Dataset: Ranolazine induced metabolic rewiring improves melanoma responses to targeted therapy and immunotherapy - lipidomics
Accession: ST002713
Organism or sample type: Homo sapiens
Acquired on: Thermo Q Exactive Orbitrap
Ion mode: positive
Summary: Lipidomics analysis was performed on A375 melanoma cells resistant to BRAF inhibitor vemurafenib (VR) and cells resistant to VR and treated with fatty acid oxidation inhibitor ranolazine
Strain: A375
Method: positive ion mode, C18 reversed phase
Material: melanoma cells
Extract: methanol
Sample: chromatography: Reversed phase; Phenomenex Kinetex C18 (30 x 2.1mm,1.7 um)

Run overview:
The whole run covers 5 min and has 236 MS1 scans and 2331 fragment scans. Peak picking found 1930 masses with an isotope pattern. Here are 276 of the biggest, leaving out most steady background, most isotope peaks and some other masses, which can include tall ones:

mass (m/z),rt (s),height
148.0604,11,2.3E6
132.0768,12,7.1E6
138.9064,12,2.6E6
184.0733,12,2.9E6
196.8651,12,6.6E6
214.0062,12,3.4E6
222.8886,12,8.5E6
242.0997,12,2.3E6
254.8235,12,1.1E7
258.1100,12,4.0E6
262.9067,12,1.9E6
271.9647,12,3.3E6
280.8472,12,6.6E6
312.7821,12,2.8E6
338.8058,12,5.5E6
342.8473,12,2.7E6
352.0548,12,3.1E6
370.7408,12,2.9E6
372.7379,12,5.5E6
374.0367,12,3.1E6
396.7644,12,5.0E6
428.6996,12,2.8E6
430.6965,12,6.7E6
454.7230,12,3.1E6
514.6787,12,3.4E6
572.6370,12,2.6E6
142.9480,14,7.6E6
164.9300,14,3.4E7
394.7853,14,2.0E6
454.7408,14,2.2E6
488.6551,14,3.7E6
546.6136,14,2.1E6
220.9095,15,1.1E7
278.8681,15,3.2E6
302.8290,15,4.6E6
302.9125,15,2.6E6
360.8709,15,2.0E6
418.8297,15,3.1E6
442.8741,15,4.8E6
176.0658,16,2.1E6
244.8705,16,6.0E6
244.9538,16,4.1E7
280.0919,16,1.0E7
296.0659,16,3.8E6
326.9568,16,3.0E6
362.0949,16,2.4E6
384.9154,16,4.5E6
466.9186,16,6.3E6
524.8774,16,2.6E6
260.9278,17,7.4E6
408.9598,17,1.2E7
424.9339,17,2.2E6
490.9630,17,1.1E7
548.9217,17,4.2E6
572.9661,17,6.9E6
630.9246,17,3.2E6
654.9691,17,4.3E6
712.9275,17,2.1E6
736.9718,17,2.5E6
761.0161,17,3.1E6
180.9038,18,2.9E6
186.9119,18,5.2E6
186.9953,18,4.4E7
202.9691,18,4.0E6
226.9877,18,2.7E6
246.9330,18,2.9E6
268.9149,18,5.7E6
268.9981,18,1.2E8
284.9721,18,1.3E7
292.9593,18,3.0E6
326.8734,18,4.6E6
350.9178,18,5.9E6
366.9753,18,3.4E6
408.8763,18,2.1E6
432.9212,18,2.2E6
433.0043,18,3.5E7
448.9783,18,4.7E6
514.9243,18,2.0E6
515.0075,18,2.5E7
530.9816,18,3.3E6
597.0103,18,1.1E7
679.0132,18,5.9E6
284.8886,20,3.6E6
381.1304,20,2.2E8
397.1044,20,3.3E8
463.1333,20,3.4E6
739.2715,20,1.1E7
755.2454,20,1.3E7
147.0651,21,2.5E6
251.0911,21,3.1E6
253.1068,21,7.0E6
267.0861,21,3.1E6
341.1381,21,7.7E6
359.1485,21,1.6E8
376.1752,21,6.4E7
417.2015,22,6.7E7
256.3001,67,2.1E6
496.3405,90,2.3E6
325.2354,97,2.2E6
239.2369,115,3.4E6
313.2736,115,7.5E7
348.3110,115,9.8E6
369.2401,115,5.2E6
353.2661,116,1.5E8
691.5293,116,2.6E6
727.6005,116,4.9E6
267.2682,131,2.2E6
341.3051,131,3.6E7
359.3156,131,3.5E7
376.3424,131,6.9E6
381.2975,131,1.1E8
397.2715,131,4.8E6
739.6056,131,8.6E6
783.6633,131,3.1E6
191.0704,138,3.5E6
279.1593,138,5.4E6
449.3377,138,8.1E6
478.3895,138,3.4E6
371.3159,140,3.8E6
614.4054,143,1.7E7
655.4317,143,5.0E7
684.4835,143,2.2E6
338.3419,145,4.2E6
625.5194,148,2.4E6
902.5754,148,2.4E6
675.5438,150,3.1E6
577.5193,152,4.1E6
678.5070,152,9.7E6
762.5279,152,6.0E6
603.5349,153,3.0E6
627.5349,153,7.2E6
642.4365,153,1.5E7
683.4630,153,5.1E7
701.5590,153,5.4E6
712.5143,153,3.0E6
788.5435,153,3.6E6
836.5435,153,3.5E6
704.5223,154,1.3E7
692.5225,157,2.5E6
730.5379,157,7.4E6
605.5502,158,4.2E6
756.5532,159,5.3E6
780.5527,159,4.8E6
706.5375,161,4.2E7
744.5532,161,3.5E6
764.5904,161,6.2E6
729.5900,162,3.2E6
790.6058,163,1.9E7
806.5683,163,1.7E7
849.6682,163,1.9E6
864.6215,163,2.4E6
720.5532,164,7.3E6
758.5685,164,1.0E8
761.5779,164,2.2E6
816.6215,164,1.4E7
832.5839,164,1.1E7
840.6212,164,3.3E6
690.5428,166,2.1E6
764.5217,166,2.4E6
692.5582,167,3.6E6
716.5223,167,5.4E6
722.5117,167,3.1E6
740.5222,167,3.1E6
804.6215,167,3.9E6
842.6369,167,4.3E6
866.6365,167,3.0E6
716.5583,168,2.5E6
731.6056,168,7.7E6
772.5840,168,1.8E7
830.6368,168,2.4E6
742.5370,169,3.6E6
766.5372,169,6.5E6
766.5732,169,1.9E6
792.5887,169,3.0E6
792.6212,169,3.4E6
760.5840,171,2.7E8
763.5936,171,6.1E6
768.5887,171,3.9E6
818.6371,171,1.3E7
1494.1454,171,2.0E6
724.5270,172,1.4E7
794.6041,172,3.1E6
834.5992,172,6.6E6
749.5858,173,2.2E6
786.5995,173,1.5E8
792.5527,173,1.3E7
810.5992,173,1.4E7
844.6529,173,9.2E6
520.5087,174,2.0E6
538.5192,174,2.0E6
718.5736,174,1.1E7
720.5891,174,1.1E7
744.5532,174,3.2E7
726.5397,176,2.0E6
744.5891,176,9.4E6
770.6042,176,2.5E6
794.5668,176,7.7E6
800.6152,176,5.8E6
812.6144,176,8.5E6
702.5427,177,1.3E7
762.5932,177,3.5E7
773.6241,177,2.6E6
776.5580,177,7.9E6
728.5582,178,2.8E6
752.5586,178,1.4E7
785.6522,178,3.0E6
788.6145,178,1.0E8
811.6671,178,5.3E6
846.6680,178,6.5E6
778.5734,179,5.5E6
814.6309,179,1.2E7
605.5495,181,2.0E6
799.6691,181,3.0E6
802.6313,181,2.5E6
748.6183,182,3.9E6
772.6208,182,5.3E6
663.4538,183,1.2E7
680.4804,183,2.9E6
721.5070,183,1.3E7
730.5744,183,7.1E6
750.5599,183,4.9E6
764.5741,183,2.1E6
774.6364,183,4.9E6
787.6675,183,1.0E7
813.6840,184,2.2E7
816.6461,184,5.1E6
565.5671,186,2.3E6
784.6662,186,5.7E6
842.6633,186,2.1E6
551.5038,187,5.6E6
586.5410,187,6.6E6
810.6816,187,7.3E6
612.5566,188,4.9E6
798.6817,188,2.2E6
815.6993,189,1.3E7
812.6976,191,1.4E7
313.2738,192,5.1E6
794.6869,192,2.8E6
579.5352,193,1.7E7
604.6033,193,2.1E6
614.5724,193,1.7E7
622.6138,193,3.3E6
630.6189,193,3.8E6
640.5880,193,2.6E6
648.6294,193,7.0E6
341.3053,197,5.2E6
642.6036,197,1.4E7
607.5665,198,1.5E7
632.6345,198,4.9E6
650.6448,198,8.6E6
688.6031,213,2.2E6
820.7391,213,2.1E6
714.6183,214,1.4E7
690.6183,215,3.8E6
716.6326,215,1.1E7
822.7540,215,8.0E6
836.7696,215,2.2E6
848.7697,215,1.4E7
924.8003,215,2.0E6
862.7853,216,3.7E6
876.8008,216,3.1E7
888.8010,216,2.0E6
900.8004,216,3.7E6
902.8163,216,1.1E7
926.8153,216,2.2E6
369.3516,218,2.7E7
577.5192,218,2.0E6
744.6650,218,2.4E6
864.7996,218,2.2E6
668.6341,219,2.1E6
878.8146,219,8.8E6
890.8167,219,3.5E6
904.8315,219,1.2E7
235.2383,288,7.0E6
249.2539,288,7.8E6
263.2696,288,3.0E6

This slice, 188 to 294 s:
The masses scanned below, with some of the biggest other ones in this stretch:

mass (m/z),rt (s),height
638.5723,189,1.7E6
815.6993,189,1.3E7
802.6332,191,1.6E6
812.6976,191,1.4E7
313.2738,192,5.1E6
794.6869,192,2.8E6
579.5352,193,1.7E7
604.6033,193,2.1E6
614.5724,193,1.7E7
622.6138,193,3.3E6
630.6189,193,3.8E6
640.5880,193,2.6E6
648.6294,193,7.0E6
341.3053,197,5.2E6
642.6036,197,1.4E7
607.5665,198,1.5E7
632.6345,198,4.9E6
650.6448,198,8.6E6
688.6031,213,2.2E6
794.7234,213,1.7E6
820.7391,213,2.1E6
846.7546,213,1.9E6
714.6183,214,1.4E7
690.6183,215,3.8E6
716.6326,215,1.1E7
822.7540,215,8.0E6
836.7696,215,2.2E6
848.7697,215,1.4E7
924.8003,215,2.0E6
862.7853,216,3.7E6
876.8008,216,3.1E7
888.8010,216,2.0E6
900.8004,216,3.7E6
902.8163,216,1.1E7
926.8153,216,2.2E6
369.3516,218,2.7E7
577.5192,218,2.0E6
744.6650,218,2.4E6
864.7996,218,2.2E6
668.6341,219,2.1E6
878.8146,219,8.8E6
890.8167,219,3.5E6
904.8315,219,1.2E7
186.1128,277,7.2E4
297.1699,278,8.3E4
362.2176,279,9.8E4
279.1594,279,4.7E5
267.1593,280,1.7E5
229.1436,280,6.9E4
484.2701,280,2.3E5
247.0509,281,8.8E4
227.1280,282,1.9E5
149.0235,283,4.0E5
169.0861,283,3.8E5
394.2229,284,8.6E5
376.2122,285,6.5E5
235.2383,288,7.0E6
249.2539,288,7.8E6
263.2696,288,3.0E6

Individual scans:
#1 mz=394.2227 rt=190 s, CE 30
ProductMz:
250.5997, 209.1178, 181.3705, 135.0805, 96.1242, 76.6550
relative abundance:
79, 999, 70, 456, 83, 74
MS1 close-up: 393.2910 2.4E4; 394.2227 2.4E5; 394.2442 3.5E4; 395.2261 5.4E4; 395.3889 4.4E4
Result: [M+NH4]+ of C21H28O6, probably Bisphenol A bis(2,3-dihydroxypropyl) ether, CC(C)(c1ccc(OCC(O)CO)cc1)c1ccc(OCC(O)CO)cc1. Likely class: Benzene and substituted derivatives.
Peak formulas, by exact mass:
  135.0805 = C9H11O+
  209.1178 = C12H17O3+
Chance of each structure for C21H28O6 [M+NH4]+:
  Bisphenol A bis(2,3-dihydroxypropyl) ether, CC(C)(c1ccc(OCC(O)CO)cc1)c1ccc(OCC(O)CO)cc1 0.81
  not listed 0.19

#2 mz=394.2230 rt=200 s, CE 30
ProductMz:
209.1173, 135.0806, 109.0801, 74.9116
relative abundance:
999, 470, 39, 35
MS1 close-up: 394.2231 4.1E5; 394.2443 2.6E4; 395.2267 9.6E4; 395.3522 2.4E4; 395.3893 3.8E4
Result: Ion formula C21H32NO6+; adduct and structure open. A better scan would help confirm this.

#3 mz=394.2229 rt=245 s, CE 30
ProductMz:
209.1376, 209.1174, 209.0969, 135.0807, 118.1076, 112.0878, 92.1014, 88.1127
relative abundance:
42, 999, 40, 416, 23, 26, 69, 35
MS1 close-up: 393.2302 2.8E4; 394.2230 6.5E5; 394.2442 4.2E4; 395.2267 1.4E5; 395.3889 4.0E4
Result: [M+NH4]+ of C21H28O6; best candidate, uncertain: Bisphenol A bis(2,3-dihydroxypropyl) ether, CC(C)(c1ccc(OCC(O)CO)cc1)c1ccc(OCC(O)CO)cc1. Likely class: Benzene and substituted derivatives.
Peak formulas, by exact mass:
  135.0807 = C9H11O+
  209.1174 = C12H17O3+
Chance of each structure for C21H28O6 [M+NH4]+:
  Bisphenol A bis(2,3-dihydroxypropyl) ether, CC(C)(c1ccc(OCC(O)CO)cc1)c1ccc(OCC(O)CO)cc1 0.54
  not listed 0.46

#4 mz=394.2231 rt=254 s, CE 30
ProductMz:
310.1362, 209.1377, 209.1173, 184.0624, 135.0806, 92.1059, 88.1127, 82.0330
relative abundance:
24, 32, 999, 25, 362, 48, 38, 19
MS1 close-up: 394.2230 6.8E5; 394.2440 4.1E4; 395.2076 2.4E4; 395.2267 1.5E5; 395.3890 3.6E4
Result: Ion formula C21H32NO6+; adduct and structure open. A better scan would help confirm this.

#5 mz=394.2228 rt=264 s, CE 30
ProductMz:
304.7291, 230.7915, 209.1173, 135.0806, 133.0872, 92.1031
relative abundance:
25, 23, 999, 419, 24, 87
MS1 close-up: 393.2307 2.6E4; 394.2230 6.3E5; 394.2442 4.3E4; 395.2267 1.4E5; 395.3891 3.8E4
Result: Ion formula C21H32NO6+; adduct and structure open. A better scan would help confirm this.

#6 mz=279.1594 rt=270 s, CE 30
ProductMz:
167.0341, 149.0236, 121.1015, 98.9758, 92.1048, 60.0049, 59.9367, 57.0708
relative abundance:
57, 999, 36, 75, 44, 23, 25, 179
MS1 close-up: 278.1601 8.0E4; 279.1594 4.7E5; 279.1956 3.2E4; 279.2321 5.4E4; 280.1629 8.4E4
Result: [M+H]+ of C16H22O4; best candidate, uncertain: MEHP, CCCCC(CC)COC(=O)c1ccccc1C(=O)O. Likely class: Benzene and substituted derivatives.
Peak formulas, by exact mass:
  57.0708 = C4H9+
  149.0236 = C8H5O3+
  167.0341 = C8H7O4+
Chance of each structure for C16H22O4 [M+H]+:
  MEHP, CCCCC(CC)COC(=O)c1ccccc1C(=O)O 0.54
  Dibutyl phthalate, CCCCOC(=O)c1ccccc1C(=O)OCCCC 0.08
  Octyl hydrogen phthalate, CCCCCCCCOC(=O)c1ccccc1C(=O)O 0.06
  Diisobutyl phthalate, CC(C)COC(=O)c1ccccc1C(=O)OCC(C)C 0.04
  not listed 0.28

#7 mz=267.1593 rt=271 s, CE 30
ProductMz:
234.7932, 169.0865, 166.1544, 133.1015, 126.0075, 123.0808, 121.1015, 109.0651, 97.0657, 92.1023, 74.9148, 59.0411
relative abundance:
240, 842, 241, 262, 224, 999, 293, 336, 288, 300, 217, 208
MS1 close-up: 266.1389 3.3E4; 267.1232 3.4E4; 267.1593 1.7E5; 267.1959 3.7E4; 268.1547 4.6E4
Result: Best ion formula, uncertain: C15H23O4+. The spectrum may be mixed.
Peak formulas, by exact mass:
  97.0657 = C6H9O+
  109.0651 = C7H9O+
  121.1015 = C9H13+
  123.0808 = C8H11O+
  133.1015 = C10H13+
  169.0865 = C9H13O3+ loss of C6H10O

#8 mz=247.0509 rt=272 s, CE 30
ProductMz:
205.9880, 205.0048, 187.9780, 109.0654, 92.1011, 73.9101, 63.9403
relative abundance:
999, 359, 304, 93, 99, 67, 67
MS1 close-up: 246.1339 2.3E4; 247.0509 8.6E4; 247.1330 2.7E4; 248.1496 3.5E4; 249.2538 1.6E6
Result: Reads as inorganic or metal-containing ion. The spectrum may be mixed.

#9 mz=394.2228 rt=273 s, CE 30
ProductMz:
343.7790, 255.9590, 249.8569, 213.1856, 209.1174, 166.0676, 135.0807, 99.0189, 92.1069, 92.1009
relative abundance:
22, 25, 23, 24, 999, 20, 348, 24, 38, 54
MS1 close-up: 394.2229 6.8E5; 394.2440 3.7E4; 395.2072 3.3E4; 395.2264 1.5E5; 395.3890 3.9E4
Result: [M+NH4]+ of C21H28O6; best candidate, uncertain: Bisphenol A bis(2,3-dihydroxypropyl) ether, CC(C)(c1ccc(OCC(O)CO)cc1)c1ccc(OCC(O)CO)cc1.
Peak formulas, by exact mass:
  135.0807 = C9H11O+
  209.1174 = C12H17O3+
Chance of each structure for C21H28O6 [M+NH4]+:
  Bisphenol A bis(2,3-dihydroxypropyl) ether, CC(C)(c1ccc(OCC(O)CO)cc1)c1ccc(OCC(O)CO)cc1 0.54
  not listed 0.46

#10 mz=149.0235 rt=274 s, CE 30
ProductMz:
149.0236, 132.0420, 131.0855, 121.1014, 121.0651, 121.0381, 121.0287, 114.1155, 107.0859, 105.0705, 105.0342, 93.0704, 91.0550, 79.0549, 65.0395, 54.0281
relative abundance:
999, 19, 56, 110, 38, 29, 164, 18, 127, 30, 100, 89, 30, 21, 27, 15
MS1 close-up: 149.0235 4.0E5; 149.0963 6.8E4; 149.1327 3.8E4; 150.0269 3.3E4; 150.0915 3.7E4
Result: Ion formula C8H5O3+; adduct and structure open. May be an in-source fragment.

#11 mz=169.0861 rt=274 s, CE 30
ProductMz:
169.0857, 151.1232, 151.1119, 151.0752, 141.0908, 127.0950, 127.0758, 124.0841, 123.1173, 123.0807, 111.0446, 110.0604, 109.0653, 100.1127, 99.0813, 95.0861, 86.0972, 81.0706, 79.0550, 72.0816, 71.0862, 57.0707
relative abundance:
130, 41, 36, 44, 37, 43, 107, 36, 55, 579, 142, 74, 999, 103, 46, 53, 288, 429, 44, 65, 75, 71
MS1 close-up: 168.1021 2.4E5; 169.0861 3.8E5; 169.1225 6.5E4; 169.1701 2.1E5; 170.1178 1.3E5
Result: Mass differences fit CH2O2 to 123.0807, C2H4O2 to 109.0653. Low-mass fragments fit 111.0446 C6H7O2+, 109.0653 C7H9O+, 95.0861 C7H11+, 81.0706 C6H9+, 71.0862 C5H11+, 57.0707 C4H9+. No formula scored well. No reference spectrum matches. The spectrum may be mixed.

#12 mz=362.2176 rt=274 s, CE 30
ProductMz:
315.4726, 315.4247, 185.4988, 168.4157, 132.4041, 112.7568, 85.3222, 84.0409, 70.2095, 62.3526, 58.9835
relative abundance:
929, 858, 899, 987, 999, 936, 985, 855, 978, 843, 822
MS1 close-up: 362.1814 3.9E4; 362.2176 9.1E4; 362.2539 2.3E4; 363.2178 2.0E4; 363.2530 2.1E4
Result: Best ion formula, uncertain: C17H32NO7+. A better scan would help confirm this. Much of the strong signal is not assigned to this ion.

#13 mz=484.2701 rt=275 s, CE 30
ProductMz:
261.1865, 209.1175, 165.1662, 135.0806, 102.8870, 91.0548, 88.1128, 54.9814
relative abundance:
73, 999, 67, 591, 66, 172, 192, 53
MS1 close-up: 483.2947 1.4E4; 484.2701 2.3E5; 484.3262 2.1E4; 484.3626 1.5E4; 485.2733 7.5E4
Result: Likely formula C28H34O6 ([M+NH4]+, ion C28H38NO6+). Likely class: Benzene and substituted derivatives.
Peak formulas, by exact mass:
  91.0548 = C7H7+
  135.0806 = C9H11O+
  209.1175 = C12H17O3+
  261.1865 = C17H25O2+
Chance of each structure for C28H34O6 [M+NH4]+:
  CC(C)(c1ccc(OCC(O)CO)cc1)c1ccc(OCC(O)COCc2ccccc2)cc1 (in silico) 0.22
  not listed 0.78

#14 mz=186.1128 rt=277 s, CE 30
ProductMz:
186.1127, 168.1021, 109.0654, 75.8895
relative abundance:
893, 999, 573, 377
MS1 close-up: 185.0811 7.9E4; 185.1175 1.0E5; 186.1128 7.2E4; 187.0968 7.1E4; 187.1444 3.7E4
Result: Likely formula C9H15NO3 ([M+H]+, ion C9H16NO3+).
Peak formulas, by exact mass:
  109.0654 = C7H9O+ loss of C2H7NO2
  168.1021 = C9H14NO2+ loss of H2O
  186.1127 = C9H16NO3+ (precursor)
Chance of each structure for C9H15NO3 [M+H]+:
  Ecgonine, CN1C2CCC1C(C(=O)O)C(O)C2 0.36
  CNCC(O)C1=CC(O)=C(O)CC1 0.07
  not listed 0.57

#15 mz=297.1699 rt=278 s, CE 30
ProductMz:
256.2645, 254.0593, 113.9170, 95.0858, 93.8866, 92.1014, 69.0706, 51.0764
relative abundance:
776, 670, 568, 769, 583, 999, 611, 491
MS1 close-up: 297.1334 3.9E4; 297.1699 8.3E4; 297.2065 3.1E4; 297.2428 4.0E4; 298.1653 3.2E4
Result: Ion formula C16H25O5+; adduct and structure open. This ion alone may not settle the call. Much of the strong signal is not assigned to this ion. The spectrum may be mixed.

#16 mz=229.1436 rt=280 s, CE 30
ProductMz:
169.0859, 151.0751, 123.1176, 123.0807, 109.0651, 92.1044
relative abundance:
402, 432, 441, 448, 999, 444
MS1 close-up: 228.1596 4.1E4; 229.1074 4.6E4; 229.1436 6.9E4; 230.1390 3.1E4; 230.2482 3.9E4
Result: Likely formula C12H20O4 ([M+H]+, ion C12H21O4+). The spectrum may be mixed.
Peak formulas, by exact mass:
  109.0651 = C7H9O+
  123.0807 = C8H11O+
  123.1176 = C9H15+
  169.0859 = C9H13O3+ loss of C3H8O

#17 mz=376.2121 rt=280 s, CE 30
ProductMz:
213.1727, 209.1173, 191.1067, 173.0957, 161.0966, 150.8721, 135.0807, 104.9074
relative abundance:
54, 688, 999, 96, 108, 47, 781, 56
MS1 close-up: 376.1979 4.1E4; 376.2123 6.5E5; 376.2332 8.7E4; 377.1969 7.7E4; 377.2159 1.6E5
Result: Ion formula C21H30NO5+; adduct and structure open. This ion alone may not settle the call.
Peak formulas, by exact mass:
  135.0807 = C9H11O+
  161.0966 = C11H13O+
  191.1067 = C12H15O2+

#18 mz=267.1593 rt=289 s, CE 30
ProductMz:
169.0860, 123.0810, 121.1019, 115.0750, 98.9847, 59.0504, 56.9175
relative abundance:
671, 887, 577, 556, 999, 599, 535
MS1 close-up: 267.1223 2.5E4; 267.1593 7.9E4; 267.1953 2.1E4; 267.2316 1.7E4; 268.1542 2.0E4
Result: Best ion formula, uncertain: C15H23O4+. A better scan would help confirm this. The spectrum may be mixed.
Peak formulas, by exact mass:
  59.0504 = C3H7O+
  121.1019 = C9H13+
  123.0810 = C8H11O+
  169.0860 = C9H13O3+ loss of C6H10O
Chance of each structure for C15H22O4 [M+H]+:
  CC(=O)C=CC12OC1(C)C(OC(C)=O)CCC2(C)C 0.11
  [2-ethyl-3-oxo-2-[(E)-3-oxohex-4-enyl]cyclopentyl] acetate, CC=CC(=O)CCC1(CC)C(=O)CCC1OC(C)=O 0.03
  not listed 0.86

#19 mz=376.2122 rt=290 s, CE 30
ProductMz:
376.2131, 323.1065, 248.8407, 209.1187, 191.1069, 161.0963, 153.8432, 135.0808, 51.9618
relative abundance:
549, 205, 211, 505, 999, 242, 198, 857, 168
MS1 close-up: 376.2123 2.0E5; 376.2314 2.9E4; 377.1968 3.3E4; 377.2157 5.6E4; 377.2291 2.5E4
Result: [M+NH4]+ of C21H26O5, probably Bisphenol A (2,3-dihydroxypropyl) glycidyl ether, CC(C)(c1ccc(OCC(O)CO)cc1)c1ccc(OCC2CO2)cc1. Likely class: Benzene and substituted derivatives.
Peak formulas, by exact mass:
  135.0808 = C9H11O+
  161.0963 = C11H13O+
  191.1069 = C12H15O2+
  209.1187 = C12H17O3+
  376.2131 = C21H30NO5+ (precursor)
Chance of each structure for C21H26O5 [M+NH4]+:
  Bisphenol A (2,3-dihydroxypropyl) glycidyl ether, CC(C)(c1ccc(OCC(O)CO)cc1)c1ccc(OCC2CO2)cc1 0.86
  not listed 0.14

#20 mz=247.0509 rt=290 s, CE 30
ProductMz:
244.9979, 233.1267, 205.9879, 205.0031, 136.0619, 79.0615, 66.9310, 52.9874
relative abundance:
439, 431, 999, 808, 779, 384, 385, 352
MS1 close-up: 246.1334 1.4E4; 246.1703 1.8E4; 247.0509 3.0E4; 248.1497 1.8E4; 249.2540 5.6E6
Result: Reads as inorganic or metal-containing ion. A better scan would help confirm this. The spectrum may be mixed.

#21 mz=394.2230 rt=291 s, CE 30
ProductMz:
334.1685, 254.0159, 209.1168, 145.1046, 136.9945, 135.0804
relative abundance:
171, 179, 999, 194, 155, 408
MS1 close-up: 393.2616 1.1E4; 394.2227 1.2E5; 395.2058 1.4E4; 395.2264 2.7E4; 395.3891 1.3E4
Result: Ion formula C21H32NO6+; adduct and structure open. A better scan would help confirm this.

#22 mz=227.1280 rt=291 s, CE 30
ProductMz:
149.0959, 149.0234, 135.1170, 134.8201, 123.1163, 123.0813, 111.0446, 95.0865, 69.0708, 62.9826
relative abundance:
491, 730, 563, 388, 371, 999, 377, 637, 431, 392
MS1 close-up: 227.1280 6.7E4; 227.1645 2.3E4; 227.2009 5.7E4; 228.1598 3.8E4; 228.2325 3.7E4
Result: Best ion formula, uncertain: C12H19O4+. The spectrum may be mixed.
Peak formulas, by exact mass:
  69.0708 = C5H9+
  95.0865 = C7H11+
  111.0446 = C6H7O2+
  123.0813 = C8H11O+
  135.1170 = C10H15+ loss of C2H4O4

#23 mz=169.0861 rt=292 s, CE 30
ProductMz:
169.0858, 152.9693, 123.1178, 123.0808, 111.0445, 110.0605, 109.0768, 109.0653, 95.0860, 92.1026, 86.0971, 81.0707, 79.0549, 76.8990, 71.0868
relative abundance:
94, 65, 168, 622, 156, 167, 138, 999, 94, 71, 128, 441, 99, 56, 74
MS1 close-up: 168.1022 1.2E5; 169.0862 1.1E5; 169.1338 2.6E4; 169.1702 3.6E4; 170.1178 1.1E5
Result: Mass differences fit CH2O2 to 123.0808, C2H4O2 to 109.0653. Low-mass fragments fit 110.0605 C6H8NO+, 109.0768 C6H9N2+, 109.0653 C7H9O+, 95.0860 C7H11+, 81.0707 C6H9+, 79.0549 C6H7+. No formula scored well. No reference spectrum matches. The spectrum may be mixed.

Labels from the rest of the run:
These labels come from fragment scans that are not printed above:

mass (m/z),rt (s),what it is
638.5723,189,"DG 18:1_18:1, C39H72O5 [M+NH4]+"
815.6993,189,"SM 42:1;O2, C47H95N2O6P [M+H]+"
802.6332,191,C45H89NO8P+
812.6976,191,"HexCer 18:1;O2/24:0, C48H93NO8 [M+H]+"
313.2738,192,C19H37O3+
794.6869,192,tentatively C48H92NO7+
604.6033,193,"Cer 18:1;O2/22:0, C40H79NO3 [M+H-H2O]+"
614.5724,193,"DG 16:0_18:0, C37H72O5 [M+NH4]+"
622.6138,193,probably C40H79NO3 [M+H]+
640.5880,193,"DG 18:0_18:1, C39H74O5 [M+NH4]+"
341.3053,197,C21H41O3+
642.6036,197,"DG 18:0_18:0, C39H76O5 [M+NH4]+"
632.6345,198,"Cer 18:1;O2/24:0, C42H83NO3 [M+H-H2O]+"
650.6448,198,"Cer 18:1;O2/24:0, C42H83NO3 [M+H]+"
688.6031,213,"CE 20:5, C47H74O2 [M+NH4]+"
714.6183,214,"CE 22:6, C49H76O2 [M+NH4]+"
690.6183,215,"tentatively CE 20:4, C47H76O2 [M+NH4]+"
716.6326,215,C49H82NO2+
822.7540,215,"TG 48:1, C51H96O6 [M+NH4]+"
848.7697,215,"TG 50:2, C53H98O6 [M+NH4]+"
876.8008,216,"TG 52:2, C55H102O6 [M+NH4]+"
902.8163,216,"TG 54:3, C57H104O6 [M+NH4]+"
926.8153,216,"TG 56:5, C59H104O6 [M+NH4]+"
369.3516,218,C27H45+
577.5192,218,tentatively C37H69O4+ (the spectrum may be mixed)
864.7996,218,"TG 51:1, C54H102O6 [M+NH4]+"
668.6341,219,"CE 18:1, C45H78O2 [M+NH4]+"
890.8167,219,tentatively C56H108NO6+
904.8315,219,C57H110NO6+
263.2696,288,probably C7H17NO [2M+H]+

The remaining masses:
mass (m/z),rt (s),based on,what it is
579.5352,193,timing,probably [M+H-H2O]+ of the molecule that gives 614.5724 (DG 16:0_18:0)
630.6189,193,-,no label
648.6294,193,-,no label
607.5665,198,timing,probably [M+H-H2O]+ of the molecule that gives 642.6036 (DG 18:0_18:0)
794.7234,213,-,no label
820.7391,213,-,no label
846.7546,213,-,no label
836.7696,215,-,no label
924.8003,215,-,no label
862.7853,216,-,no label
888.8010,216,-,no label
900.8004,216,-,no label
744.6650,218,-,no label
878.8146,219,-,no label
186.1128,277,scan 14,probably C9H15NO3 [M+H]+
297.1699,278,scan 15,probably C16H25O5+ (the spectrum may be mixed)
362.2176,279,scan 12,tentatively C17H32NO7+ (the spectrum may be mixed)
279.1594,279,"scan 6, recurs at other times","tentatively MEHP, C16H22O4 [M+H]+, usually a lab contaminant (perhaps background, or a peak's tail)"
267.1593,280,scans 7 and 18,tentatively C15H23O4+ (the spectrum may be mixed)
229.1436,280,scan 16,probably C12H20O4 [M+H]+ (the spectrum may be mixed)
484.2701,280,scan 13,probably C28H34O6 [M+NH4]+
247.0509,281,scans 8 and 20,probably an inorganic or metal-containing ion
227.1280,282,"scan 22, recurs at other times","tentatively C12H19O4+ (the spectrum may be mixed) (perhaps background, or a peak's tail)"
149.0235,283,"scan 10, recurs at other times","probably C8H5O3+ (perhaps background, or a peak's tail)"
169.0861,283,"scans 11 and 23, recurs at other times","no label (perhaps background, or a peak's tail)"
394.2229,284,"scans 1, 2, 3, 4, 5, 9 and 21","likely Bisphenol A bis(2,3-dihydroxypropyl) ether, C21H28O6 [M+NH4]+, usually a lab contaminant"
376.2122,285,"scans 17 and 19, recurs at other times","likely Bisphenol A (2,3-dihydroxypropyl) glycidyl ether, C21H26O5 [M+NH4]+, usually a lab contaminant (perhaps background, or a peak's tail)"
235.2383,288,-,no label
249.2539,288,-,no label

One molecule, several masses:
- At 193 s, 2 masses probably come from one molecule, DG 16:0_18:0 (C37H72O5): 614.5724 [M+NH4]+ and 579.5352 [M+H-H2O]+.
- At 197 s, 2 masses probably come from one molecule, DG 18:0_18:0 (C39H76O5): 642.6036 [M+NH4]+ and 607.5665 [M+H-H2O]+.